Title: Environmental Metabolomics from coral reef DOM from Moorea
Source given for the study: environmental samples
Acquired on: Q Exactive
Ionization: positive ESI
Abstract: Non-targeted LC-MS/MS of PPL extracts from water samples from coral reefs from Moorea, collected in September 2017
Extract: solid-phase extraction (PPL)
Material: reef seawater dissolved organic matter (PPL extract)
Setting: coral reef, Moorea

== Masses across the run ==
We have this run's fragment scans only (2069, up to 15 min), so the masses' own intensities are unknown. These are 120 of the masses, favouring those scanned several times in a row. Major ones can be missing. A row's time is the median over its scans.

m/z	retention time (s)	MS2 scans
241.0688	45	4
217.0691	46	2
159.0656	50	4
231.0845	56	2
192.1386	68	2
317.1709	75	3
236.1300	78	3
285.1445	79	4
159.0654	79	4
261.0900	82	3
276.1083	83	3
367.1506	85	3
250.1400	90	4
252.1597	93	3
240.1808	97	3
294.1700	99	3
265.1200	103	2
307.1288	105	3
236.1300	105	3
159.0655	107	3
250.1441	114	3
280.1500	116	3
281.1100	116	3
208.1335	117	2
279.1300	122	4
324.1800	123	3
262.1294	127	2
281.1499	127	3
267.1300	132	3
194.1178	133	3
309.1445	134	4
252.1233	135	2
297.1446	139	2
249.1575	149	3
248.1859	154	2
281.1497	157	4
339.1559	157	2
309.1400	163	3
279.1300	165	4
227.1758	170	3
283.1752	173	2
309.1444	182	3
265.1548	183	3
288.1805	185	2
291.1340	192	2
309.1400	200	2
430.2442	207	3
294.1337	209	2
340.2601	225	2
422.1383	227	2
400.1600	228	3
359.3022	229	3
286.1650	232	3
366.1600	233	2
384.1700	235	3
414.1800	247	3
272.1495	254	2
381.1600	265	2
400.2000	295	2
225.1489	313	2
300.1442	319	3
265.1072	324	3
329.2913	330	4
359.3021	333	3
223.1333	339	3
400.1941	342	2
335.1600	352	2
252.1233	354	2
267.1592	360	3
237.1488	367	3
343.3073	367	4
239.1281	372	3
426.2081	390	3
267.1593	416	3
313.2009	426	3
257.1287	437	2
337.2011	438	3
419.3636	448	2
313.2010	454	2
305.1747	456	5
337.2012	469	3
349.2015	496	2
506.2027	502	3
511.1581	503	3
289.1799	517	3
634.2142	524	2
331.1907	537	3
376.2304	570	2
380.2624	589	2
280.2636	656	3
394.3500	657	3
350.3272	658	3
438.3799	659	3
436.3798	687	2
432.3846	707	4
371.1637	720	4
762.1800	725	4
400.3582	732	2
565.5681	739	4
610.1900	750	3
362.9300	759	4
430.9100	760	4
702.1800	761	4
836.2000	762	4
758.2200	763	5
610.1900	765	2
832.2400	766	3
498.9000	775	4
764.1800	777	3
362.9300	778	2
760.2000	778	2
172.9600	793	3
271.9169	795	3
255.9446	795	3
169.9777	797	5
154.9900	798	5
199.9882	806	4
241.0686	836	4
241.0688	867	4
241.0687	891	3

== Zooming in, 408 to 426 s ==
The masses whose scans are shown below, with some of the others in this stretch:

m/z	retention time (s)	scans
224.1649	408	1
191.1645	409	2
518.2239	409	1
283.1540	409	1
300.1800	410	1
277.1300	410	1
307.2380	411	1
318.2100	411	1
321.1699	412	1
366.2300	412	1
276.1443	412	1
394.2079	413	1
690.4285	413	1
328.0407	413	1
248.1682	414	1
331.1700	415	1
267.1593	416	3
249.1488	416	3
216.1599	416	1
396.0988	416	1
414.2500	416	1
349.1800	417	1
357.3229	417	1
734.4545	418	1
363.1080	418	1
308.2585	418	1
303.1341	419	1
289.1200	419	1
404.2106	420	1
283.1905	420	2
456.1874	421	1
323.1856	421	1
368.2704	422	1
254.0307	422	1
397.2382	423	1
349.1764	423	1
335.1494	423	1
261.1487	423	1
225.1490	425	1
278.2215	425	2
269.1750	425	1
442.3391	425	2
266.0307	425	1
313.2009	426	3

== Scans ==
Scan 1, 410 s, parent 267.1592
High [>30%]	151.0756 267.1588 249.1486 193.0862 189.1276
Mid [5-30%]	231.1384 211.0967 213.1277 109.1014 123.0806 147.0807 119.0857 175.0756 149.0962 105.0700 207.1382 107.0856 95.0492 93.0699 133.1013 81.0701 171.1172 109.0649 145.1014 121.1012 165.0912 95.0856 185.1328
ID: The ion is C15H23O4+. Confidence 1.00.
Annotated peaks:
- 81.0701 = C6H9+ (C9H14O4 lost)
- 93.0699 = C7H9+ (C8H14O4 lost)
- 95.0492 = C6H7O+ (C9H16O3 lost)
- 95.0856 = C7H11+ (C8H12O4 lost)
- 105.0700 = C8H9+ (C7H14O4 lost)
- 107.0856 = C8H11+ (C7H12O4 lost)
- 109.0649 = C7H9O+ (C8H14O3 lost)
- 109.1014 = C8H13+ (C7H10O4 lost)
- 119.0857 = C9H11+ (C6H12O4 lost)
- 121.1012 = C9H13+ (C6H10O4 lost)
- 123.0806 = C8H11O+ (C7H12O3 lost)
- 133.1013 = C10H13+ (C5H10O4 lost)
- 145.1014 = C11H13+ (C4H10O4 lost)
- 147.0807 = C10H11O+ (C5H12O3 lost)
- 149.0962 = C10H13O+ (C5H10O3 lost)
- 151.0756 = C9H11O2+ (C6H12O2 lost)
- 165.0912 = C10H13O2+ (C5H10O2 lost)
- 171.1172 = C13H15+
- 185.1328 = C14H17+
- 189.1276 = C13H17O+ (C2H6O3 lost)
- 193.0862 = C11H13O3+ (C4H10O lost)
- 207.1382 = C13H19O2+ (C2H4O2 lost)
- 211.0967 = C11H15O4+ (C4H8 lost)
- 213.1277 = C15H17O+ (3 H2O lost)
- 231.1384 = C15H19O2+ (2 H2O lost)
- 249.1486 = C15H21O3+ (H2O lost)
- 267.1588 = C15H23O4+ (precursor)

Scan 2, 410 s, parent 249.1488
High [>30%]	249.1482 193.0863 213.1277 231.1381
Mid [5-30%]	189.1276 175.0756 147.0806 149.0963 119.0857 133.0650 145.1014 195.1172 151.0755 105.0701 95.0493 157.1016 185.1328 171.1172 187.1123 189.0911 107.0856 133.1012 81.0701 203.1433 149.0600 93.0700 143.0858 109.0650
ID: The ion is C15H21O3+. Confidence 1.00.
Annotated peaks:
- 81.0701 = C6H9+ (C9H12O3 lost)
- 93.0700 = C7H9+ (C8H12O3 lost)
- 95.0493 = C6H7O+ (C9H14O2 lost)
- 105.0701 = C8H9+ (C7H12O3 lost)
- 107.0856 = C8H11+ (C7H10O3 lost)
- 109.0650 = C7H9O+ (C8H12O2 lost)
- 119.0857 = C9H11+ (C6H10O3 lost)
- 133.0650 = C9H9O+ (C6H12O2 lost)
- 133.1012 = C10H13+ (C5H8O3 lost)
- 143.0858 = C11H11+ (C4H10O3 lost)
- 145.1014 = C11H13+ (C4H8O3 lost)
- 147.0806 = C10H11O+ (C5H10O2 lost)
- 149.0600 = C9H9O2+ (C6H12O lost)
- 149.0963 = C10H13O+ (C5H8O2 lost)
- 151.0755 = C9H11O2+ (C6H10O lost)
- 157.1016 = C12H13+ (C3H8O3 lost)
- 171.1172 = C13H15+ (C2H6O3 lost)
- 175.0756 = C11H11O2+ (C4H10O lost)
- 185.1328 = C14H17+ (CH2O2 + H2O lost)
- 187.1123 = C13H15O+ (C2H6O2 lost)
- 189.0911 = C12H13O2+ (C3H8O lost)
- 189.1276 = C13H17O+ (C2H4O2 lost)
- 193.0863 = C11H13O3+ (C4H8 lost)
- 195.1172 = C15H15+ (3 H2O lost)
- 203.1433 = C14H19O+ (CH2O2 lost)
- 213.1277 = C15H17O+ (2 H2O lost)
- 231.1381 = C15H19O2+ (H2O lost)
- 249.1482 = C15H21O3+ (precursor)

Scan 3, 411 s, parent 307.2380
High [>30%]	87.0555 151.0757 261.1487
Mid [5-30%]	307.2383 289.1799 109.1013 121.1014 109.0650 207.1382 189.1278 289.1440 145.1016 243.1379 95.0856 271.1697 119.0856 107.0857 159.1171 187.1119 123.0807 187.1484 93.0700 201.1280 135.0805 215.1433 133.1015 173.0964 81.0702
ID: Best ion formula, uncertain: C18H31N2O2+. Confidence 0.53.
Annotated peaks:
- 81.0702 = C6H9+
- 87.0555 = C3H7N2O+
- 93.0700 = C7H9+
- 95.0856 = C7H11+
- 107.0857 = C8H11+
- 109.0650 = C7H9O+ (C11H22N2O lost)
- 109.1013 = C8H13+ (C10H18N2O2 lost)
- 119.0856 = C9H11+ (C9H20N2O2 lost)
- 121.1014 = C9H13+ (C9H18N2O2 lost)
- 123.0807 = C8H11O+ (C10H20N2O lost)
- 133.1015 = C10H13+ (C8H18N2O2 lost)
- 135.0805 = C9H11O+ (C9H20N2O lost)
- 145.1016 = C11H13+ (C7H18N2O2 lost)
- 151.0757 = C9H11O2+ (C9H20N2 lost)
- 159.1171 = C12H15+ (C6H16N2O2 lost)
- 187.1484 = C14H19+ (C4H12N2O2 lost)
- 189.1278 = C13H17O+ (C5H14N2O lost)
- 207.1382 = C13H19O2+ (C5H12N2 lost)
- 215.1433 = C15H19O+
- 307.2383 = C18H31N2O2+ (precursor)

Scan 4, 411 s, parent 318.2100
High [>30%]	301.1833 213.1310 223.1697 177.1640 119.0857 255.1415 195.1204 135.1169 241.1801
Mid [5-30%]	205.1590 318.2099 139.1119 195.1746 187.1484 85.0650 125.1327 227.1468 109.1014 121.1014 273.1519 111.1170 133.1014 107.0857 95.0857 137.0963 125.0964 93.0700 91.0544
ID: Best ion formula, uncertain: C16H32NO3S+. Confidence 0.84.
Annotated peaks:
- 85.0650 = C5H9O+
- 91.0544 = C7H7+
- 93.0700 = C7H9+
- 95.0857 = C7H11+
- 107.0857 = C8H11+
- 109.1014 = C8H13+
- 111.1170 = C8H15+
- 119.0857 = C9H11+
- 121.1014 = C9H13+
- 125.0964 = C8H13O+ (C8H19NO2S lost)
- 125.1327 = C9H17+ (C7H15NO3S lost)
- 133.1014 = C10H13+
- 135.1169 = C10H15+
- 137.0963 = C9H13O+
- 139.1119 = C9H15O+ (C7H17NO2S lost)
- 177.1640 = C13H21+
- 187.1484 = C14H19+
- 195.1746 = C13H23O+ (C3H9NO2S lost)
- 205.1590 = C14H21O+
- 213.1310 = C12H21OS+ (C4H11NO2 lost)
- 223.1697 = C14H23O2+
- 227.1468 = C13H23OS+ (C3H9NO2 lost)
- 241.1801 = C14H25O3+ (C2H7NS lost)
- 255.1415 = C14H23O2S+
- 273.1519 = C14H25O3S+ (C2H7N lost)
- 301.1833 = C16H29O3S+ (NH3 lost)
- 318.2099 = C16H32NO3S+ (precursor)

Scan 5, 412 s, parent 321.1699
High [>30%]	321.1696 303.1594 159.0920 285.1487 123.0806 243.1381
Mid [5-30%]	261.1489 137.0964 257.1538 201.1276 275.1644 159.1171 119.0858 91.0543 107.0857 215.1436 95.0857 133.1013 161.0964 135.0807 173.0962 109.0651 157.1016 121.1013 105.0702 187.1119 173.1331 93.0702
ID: Likely formula C18H24O5 ([M+H]+, ion C18H25O5+). Confidence 0.85.
Annotated peaks:
- 91.0543 = C7H7+
- 93.0702 = C7H9+
- 95.0857 = C7H11+
- 105.0702 = C8H9+
- 107.0857 = C8H11+
- 109.0651 = C7H9O+
- 119.0858 = C9H11+
- 121.1013 = C9H13+
- 123.0806 = C8H11O+ (C10H14O4 lost)
- 133.1013 = C10H13+ (C8H12O5 lost)
- 135.0807 = C9H11O+ (C9H14O4 lost)
- 137.0964 = C9H13O+ (C9H12O4 lost)
- 157.1016 = C12H13+ (C6H12O5 lost)
- 159.1171 = C12H15+ (C6H10O5 lost)
- 161.0964 = C11H13O+ (C7H12O4 lost)
- 173.0962 = C12H13O+ (C6H12O4 lost)
- 173.1331 = C13H17+ (C5H8O5 lost)
- 187.1119 = C13H15O+ (C5H10O4 lost)
- 201.1276 = C14H17O+ (C4H8O4 lost)
- 215.1436 = C15H19O+ (C3H6O4 lost)
- 243.1381 = C16H19O2+ (C2H6O3 lost)
- 257.1538 = C17H21O2+ (CH2O2 + H2O lost)
- 261.1489 = C16H21O3+ (C2H4O2 lost)
- 275.1644 = C17H23O3+ (CH2O2 lost)
- 285.1487 = C18H21O3+ (2 H2O lost)
- 303.1594 = C18H23O4+ (H2O lost)
- 321.1696 = C18H25O5+ (precursor)

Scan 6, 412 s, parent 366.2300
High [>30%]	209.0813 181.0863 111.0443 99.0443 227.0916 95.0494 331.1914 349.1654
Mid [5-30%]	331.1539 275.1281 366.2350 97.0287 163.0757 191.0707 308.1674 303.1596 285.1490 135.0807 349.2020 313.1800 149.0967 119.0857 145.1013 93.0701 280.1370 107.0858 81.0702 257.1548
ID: Fragments with one fitting formula: 149.0967 C10H13O+, 145.1013 C11H13+, 135.0807 C9H11O+, 119.0857 C9H11+, 111.0443 C6H7O2+, 107.0858 C8H11+, 99.0443 C5H7O2+, 97.0287 C5H5O2+, 95.0494 C6H7O+, 93.0701 C7H9+, 81.0702 C6H9+. No formula scored well. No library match.

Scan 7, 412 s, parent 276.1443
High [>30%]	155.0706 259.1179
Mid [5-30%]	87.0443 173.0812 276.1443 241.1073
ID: The ion is C12H22NO6+. Confidence 1.00.
Annotated peaks:
- 87.0443 = C4H7O2+ (C8H15NO4 lost)
- 155.0706 = C8H11O3+ (C4H11NO3 lost)
- 173.0812 = C8H13O4+ (C4H9NO2 lost)
- 241.1073 = C12H17O5+ (H2O + NH3 lost)
- 259.1179 = C12H19O6+ (NH3 lost)
- 276.1443 = C12H22NO6+ (precursor)

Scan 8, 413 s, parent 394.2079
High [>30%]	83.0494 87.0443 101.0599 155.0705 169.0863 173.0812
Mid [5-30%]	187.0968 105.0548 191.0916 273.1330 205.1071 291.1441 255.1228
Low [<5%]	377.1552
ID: Likely formula C17H28O9 ([M+NH4]+, ion C17H32NO9+). Confidence 1.00. Likely class: Carboxylic acids and derivatives.
Possible structures for C17H28O9 [M+NH4]+ (probability):
- CCC(O)CC(=O)OC(C)CC(=O)OC(C)CC(=O)OC(C)CC(=O)O (in silico) 0.09
- COC(=O)CC(C)OC(=O)CC(C)OC(=O)CC(C)OC(=O)CC(C)O (in silico) 0.03
- something else 0.88
Annotated peaks:
- 83.0494 = C5H7O+
- 87.0443 = C4H7O2+
- 101.0599 = C5H9O2+
- 105.0548 = C4H9O3+
- 155.0705 = C8H11O3+
- 169.0863 = C9H13O3+
- 173.0812 = C8H13O4+
- 187.0968 = C9H15O4+
- 191.0916 = C8H15O5+
- 205.1071 = C9H17O5+ (C8H15NO4 lost)
- 273.1330 = C13H21O6+ (C4H11NO3 lost)
- 291.1441 = C13H23O7+ (C4H9NO2 lost)

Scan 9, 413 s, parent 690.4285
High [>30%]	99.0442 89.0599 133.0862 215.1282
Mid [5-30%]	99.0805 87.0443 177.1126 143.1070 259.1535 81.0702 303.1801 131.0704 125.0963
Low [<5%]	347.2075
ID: Likely formula C31H60O15 ([M+NH4]+, ion C31H64NO15+). Confidence 0.96.
Possible structures for C31H60O15 [M+NH4]+ (probability):
- C#CCOCCOCCOCCOCCOCCOCCOCCOCCOCCOCCOCCOCCOCCOCCO 0.19
- C=CC(=O)OCCOCCOCCOCCOCCOCCOCCOCCOCCOCCOCCOCCOCCOCC 0.06
- something else 0.75
Annotated peaks:
- 81.0702 = C6H9+
- 87.0443 = C4H7O2+
- 89.0599 = C4H9O2+
- 99.0442 = C5H7O2+
- 99.0805 = C6H11O+
- 125.0963 = C8H13O+
- 131.0704 = C6H11O3+
- 133.0862 = C6H13O3+
- 143.1070 = C8H15O2+
- 177.1126 = C8H17O4+
- 215.1282 = C11H19O4+
- 259.1535 = C13H23O5+
- 303.1801 = C15H27O6+
- 347.2075 = C17H31O7+

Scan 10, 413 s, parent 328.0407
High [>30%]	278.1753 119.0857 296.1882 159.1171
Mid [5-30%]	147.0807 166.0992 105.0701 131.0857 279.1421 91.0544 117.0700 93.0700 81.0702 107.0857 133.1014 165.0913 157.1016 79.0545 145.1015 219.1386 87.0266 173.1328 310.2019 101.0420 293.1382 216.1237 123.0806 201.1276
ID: Fragments with one fitting formula: 123.0806 C8H11O+, 119.0857 C9H11+, 117.0700 C9H9+, 107.0857 C8H11+, 105.0701 C8H9+, 93.0700 C7H9+, 91.0544 C7H7+, 81.0702 C6H9+, 79.0545 C6H7+. Commonly read as 91.0544 (benzyl or tropylium), though other structures fit. No formula scored well. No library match.

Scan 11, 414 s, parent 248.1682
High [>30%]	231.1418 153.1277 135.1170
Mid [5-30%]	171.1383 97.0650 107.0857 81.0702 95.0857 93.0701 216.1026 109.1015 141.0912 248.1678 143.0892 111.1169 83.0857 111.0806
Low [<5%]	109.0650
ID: Best ion formula, uncertain: C12H26NO2S+. Confidence 0.80.
Annotated peaks:
- 81.0702 = C6H9+
- 83.0857 = C6H11+ (C6H15NO2S lost)
- 93.0701 = C7H9+
- 95.0857 = C7H11+
- 97.0650 = C6H9O+
- 107.0857 = C8H11+
- 109.0650 = C7H9O+
- 109.1015 = C8H13+
- 111.0806 = C7H11O+
- 111.1169 = C8H15+ (C4H11NO2S lost)
- 135.1170 = C10H15+
- 141.0912 = C8H13O2+
- 143.0892 = C8H15S+ (C4H11NO2 lost)
- 153.1277 = C10H17O+
- 171.1383 = C10H19O2+ (C2H7NS lost)
- 231.1418 = C12H23O2S+ (NH3 lost)
- 248.1678 = C12H26NO2S+ (precursor)

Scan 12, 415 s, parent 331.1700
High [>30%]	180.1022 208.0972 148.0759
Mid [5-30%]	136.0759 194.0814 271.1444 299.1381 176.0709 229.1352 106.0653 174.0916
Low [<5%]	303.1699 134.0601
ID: Fragments with one fitting formula: 136.0759 C8H10NO+, 106.0653 C7H8N+. Commonly read as 136.0759 (tyrosine immonium), though other structures fit. No formula scored well. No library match.

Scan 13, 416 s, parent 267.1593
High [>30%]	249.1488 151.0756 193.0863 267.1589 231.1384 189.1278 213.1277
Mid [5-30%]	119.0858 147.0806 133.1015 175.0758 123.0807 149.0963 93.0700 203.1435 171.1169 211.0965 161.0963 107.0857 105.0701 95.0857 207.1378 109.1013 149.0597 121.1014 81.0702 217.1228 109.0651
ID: Likely formula C15H22O4 ([M+H]+, ion C15H23O4+). Confidence 0.77.
Annotated peaks:
- 81.0702 = C6H9+ (C9H14O4 lost)
- 93.0700 = C7H9+ (C8H14O4 lost)
- 95.0857 = C7H11+ (C8H12O4 lost)
- 105.0701 = C8H9+ (C7H14O4 lost)
- 107.0857 = C8H11+ (C7H12O4 lost)
- 109.0651 = C7H9O+ (C8H14O3 lost)
- 109.1013 = C8H13+ (C7H10O4 lost)
- 119.0858 = C9H11+ (C6H12O4 lost)
- 121.1014 = C9H13+ (C6H10O4 lost)
- 123.0807 = C8H11O+ (C7H12O3 lost)
- 133.1015 = C10H13+ (C5H10O4 lost)
- 147.0806 = C10H11O+ (C5H12O3 lost)
- 149.0597 = C9H9O2+ (C6H14O2 lost)
- 149.0963 = C10H13O+ (C5H10O3 lost)
- 151.0756 = C9H11O2+ (C6H12O2 lost)
- 161.0963 = C11H13O+ (C4H10O3 lost)
- 171.1169 = C13H15+
- 189.1278 = C13H17O+ (C2H6O3 lost)
- 193.0863 = C11H13O3+ (C4H10O lost)
- 203.1435 = C14H19O+ (CH2O2 + H2O lost)
- 207.1378 = C13H19O2+ (C2H4O2 lost)
- 211.0965 = C11H15O4+ (C4H8 lost)
- 213.1277 = C15H17O+ (3 H2O lost)
- 217.1228 = C14H17O2+
- 231.1384 = C15H19O2+ (2 H2O lost)
- 249.1488 = C15H21O3+ (H2O lost)
- 267.1589 = C15H23O4+ (precursor)

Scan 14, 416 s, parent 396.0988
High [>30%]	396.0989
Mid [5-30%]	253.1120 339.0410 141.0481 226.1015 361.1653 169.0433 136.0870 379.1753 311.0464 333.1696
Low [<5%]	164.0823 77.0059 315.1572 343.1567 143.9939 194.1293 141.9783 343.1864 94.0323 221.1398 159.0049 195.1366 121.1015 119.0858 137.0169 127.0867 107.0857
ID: Fragments with one fitting formula: 136.0870 C7H10N3+, 127.0867 C6H11N2O+, 121.1015 C9H13+, 119.0858 C9H11+, 107.0857 C8H11+. No formula scored well. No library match.

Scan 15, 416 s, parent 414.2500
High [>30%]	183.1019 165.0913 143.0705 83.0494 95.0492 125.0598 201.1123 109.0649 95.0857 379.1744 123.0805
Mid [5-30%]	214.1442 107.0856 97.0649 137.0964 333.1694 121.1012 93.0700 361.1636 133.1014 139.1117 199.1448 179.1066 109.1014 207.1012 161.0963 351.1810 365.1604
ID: Likely formula C21H35NO7 ([M+H]+, ion C21H36NO7+). Confidence 0.88.
Annotated peaks:
- 83.0494 = C5H7O+
- 93.0700 = C7H9+
- 95.0492 = C6H7O+
- 95.0857 = C7H11+
- 97.0649 = C6H9O+
- 107.0856 = C8H11+
- 109.0649 = C7H9O+
- 109.1014 = C8H13+
- 121.1012 = C9H13+
- 123.0805 = C8H11O+
- 125.0598 = C7H9O2+
- 133.1014 = C10H13+
- 137.0964 = C9H13O+
- 139.1117 = C9H15O+
- 143.0705 = C7H11O3+
- 161.0963 = C11H13O+
- 165.0913 = C10H13O2+
- 179.1066 = C11H15O2+
- 183.1019 = C10H15O3+
- 201.1123 = C10H17O4+
- 207.1012 = C12H15O3+
- 214.1442 = C11H20NO3+
- 333.1694 = C19H25O5+
- 351.1810 = C19H27O6+

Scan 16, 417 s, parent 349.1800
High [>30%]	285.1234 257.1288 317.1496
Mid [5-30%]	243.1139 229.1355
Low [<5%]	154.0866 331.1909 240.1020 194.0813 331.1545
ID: Reads as metal adduct ion. Confidence 0.55.

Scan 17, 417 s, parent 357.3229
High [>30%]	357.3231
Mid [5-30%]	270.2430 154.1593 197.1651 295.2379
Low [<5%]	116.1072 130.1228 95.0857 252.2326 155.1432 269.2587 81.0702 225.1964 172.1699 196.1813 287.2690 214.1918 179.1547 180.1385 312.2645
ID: Fragments with one fitting formula: 172.1699 C10H22NO+, 155.1432 C10H19O+, 154.1593 C10H20N+, 130.1228 C7H16NO+, 116.1072 C6H14NO+, 95.0857 C7H11+, 81.0702 C6H9+. Formula candidates: C19H41N4O2+ 0.40. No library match.

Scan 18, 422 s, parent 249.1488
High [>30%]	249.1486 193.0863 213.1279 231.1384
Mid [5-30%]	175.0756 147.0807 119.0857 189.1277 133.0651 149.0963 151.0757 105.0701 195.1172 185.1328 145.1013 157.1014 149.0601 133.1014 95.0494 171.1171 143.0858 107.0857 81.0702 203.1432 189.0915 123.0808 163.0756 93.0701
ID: The ion is C15H21O3+. Confidence 1.00.
Annotated peaks:
- 81.0702 = C6H9+ (C9H12O3 lost)
- 93.0701 = C7H9+ (C8H12O3 lost)
- 95.0494 = C6H7O+ (C9H14O2 lost)
- 105.0701 = C8H9+ (C7H12O3 lost)
- 107.0857 = C8H11+ (C7H10O3 lost)
- 119.0857 = C9H11+ (C6H10O3 lost)
- 123.0808 = C8H11O+ (C7H10O2 lost)
- 133.0651 = C9H9O+ (C6H12O2 lost)
- 133.1014 = C10H13+ (C5H8O3 lost)
- 143.0858 = C11H11+ (C4H10O3 lost)
- 145.1013 = C11H13+ (C4H8O3 lost)
- 147.0807 = C10H11O+ (C5H10O2 lost)
- 149.0601 = C9H9O2+ (C6H12O lost)
- 149.0963 = C10H13O+ (C5H8O2 lost)
- 151.0757 = C9H11O2+ (C6H10O lost)
- 157.1014 = C12H13+ (C3H8O3 lost)
- 163.0756 = C10H11O2+ (C5H10O lost)
- 171.1171 = C13H15+ (C2H6O3 lost)
- 175.0756 = C11H11O2+ (C4H10O lost)
- 185.1328 = C14H17+ (CH2O2 + H2O lost)
- 189.0915 = C12H13O2+ (C3H8O lost)
- 189.1277 = C13H17O+ (C2H4O2 lost)
- 193.0863 = C11H13O3+ (C4H8 lost)
- 195.1172 = C15H15+ (3 H2O lost)
- 203.1432 = C14H19O+ (CH2O2 lost)
- 213.1279 = C15H17O+ (2 H2O lost)
- 231.1384 = C15H19O2+ (H2O lost)
- 249.1486 = C15H21O3+ (precursor)

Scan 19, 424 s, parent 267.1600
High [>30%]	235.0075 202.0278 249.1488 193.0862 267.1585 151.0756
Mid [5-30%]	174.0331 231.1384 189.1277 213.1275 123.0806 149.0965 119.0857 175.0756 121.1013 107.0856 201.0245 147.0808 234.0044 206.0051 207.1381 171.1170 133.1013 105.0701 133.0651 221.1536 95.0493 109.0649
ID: The ion is C15H23O4+.

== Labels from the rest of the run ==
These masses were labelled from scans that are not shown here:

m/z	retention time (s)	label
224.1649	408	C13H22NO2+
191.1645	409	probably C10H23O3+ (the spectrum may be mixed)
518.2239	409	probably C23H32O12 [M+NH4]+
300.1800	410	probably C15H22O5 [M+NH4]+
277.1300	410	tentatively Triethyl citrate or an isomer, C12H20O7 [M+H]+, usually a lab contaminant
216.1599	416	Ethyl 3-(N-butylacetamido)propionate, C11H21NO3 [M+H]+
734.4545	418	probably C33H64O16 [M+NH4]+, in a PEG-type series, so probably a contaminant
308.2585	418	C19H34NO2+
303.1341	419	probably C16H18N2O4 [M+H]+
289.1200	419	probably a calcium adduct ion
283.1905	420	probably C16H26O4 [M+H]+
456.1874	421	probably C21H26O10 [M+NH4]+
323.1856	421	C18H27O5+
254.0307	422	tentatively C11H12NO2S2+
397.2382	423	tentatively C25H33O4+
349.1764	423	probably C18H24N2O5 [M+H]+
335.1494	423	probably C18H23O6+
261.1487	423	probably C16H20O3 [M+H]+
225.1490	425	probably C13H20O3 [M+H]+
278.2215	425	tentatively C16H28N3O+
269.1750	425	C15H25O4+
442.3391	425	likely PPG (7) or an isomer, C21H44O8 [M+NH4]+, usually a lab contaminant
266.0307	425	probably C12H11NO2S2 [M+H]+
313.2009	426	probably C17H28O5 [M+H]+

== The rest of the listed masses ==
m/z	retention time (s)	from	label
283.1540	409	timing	probably [M+H]+ of the molecule that gives 300.1800 (C15H22O5)
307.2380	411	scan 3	tentatively C18H31N2O2+
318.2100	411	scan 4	tentatively C16H32NO3S+
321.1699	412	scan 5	probably C18H24O5 [M+H]+
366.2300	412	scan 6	unknown
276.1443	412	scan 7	C12H22NO6+
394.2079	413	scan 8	probably C17H28O9 [M+NH4]+
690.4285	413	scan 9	probably C31H60O15 [M+NH4]+, in a PEG-type series, so probably a contaminant
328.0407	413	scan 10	unknown
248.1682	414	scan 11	tentatively C12H26NO2S+
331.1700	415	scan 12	unknown
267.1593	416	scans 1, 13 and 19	probably C15H22O4 [M+H]+
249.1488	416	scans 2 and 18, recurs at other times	C15H21O3+ (perhaps background, or a peak's tail)
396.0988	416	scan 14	unknown
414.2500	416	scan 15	probably C21H35NO7 [M+H]+
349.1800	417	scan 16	probably a metal adduct ion
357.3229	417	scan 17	unknown
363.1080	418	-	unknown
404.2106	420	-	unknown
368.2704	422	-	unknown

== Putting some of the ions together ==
- At 410 s, 2 masses probably come from one molecule, C15H22O5: 300.1800 [M+NH4]+ and 283.1540 [M+H]+.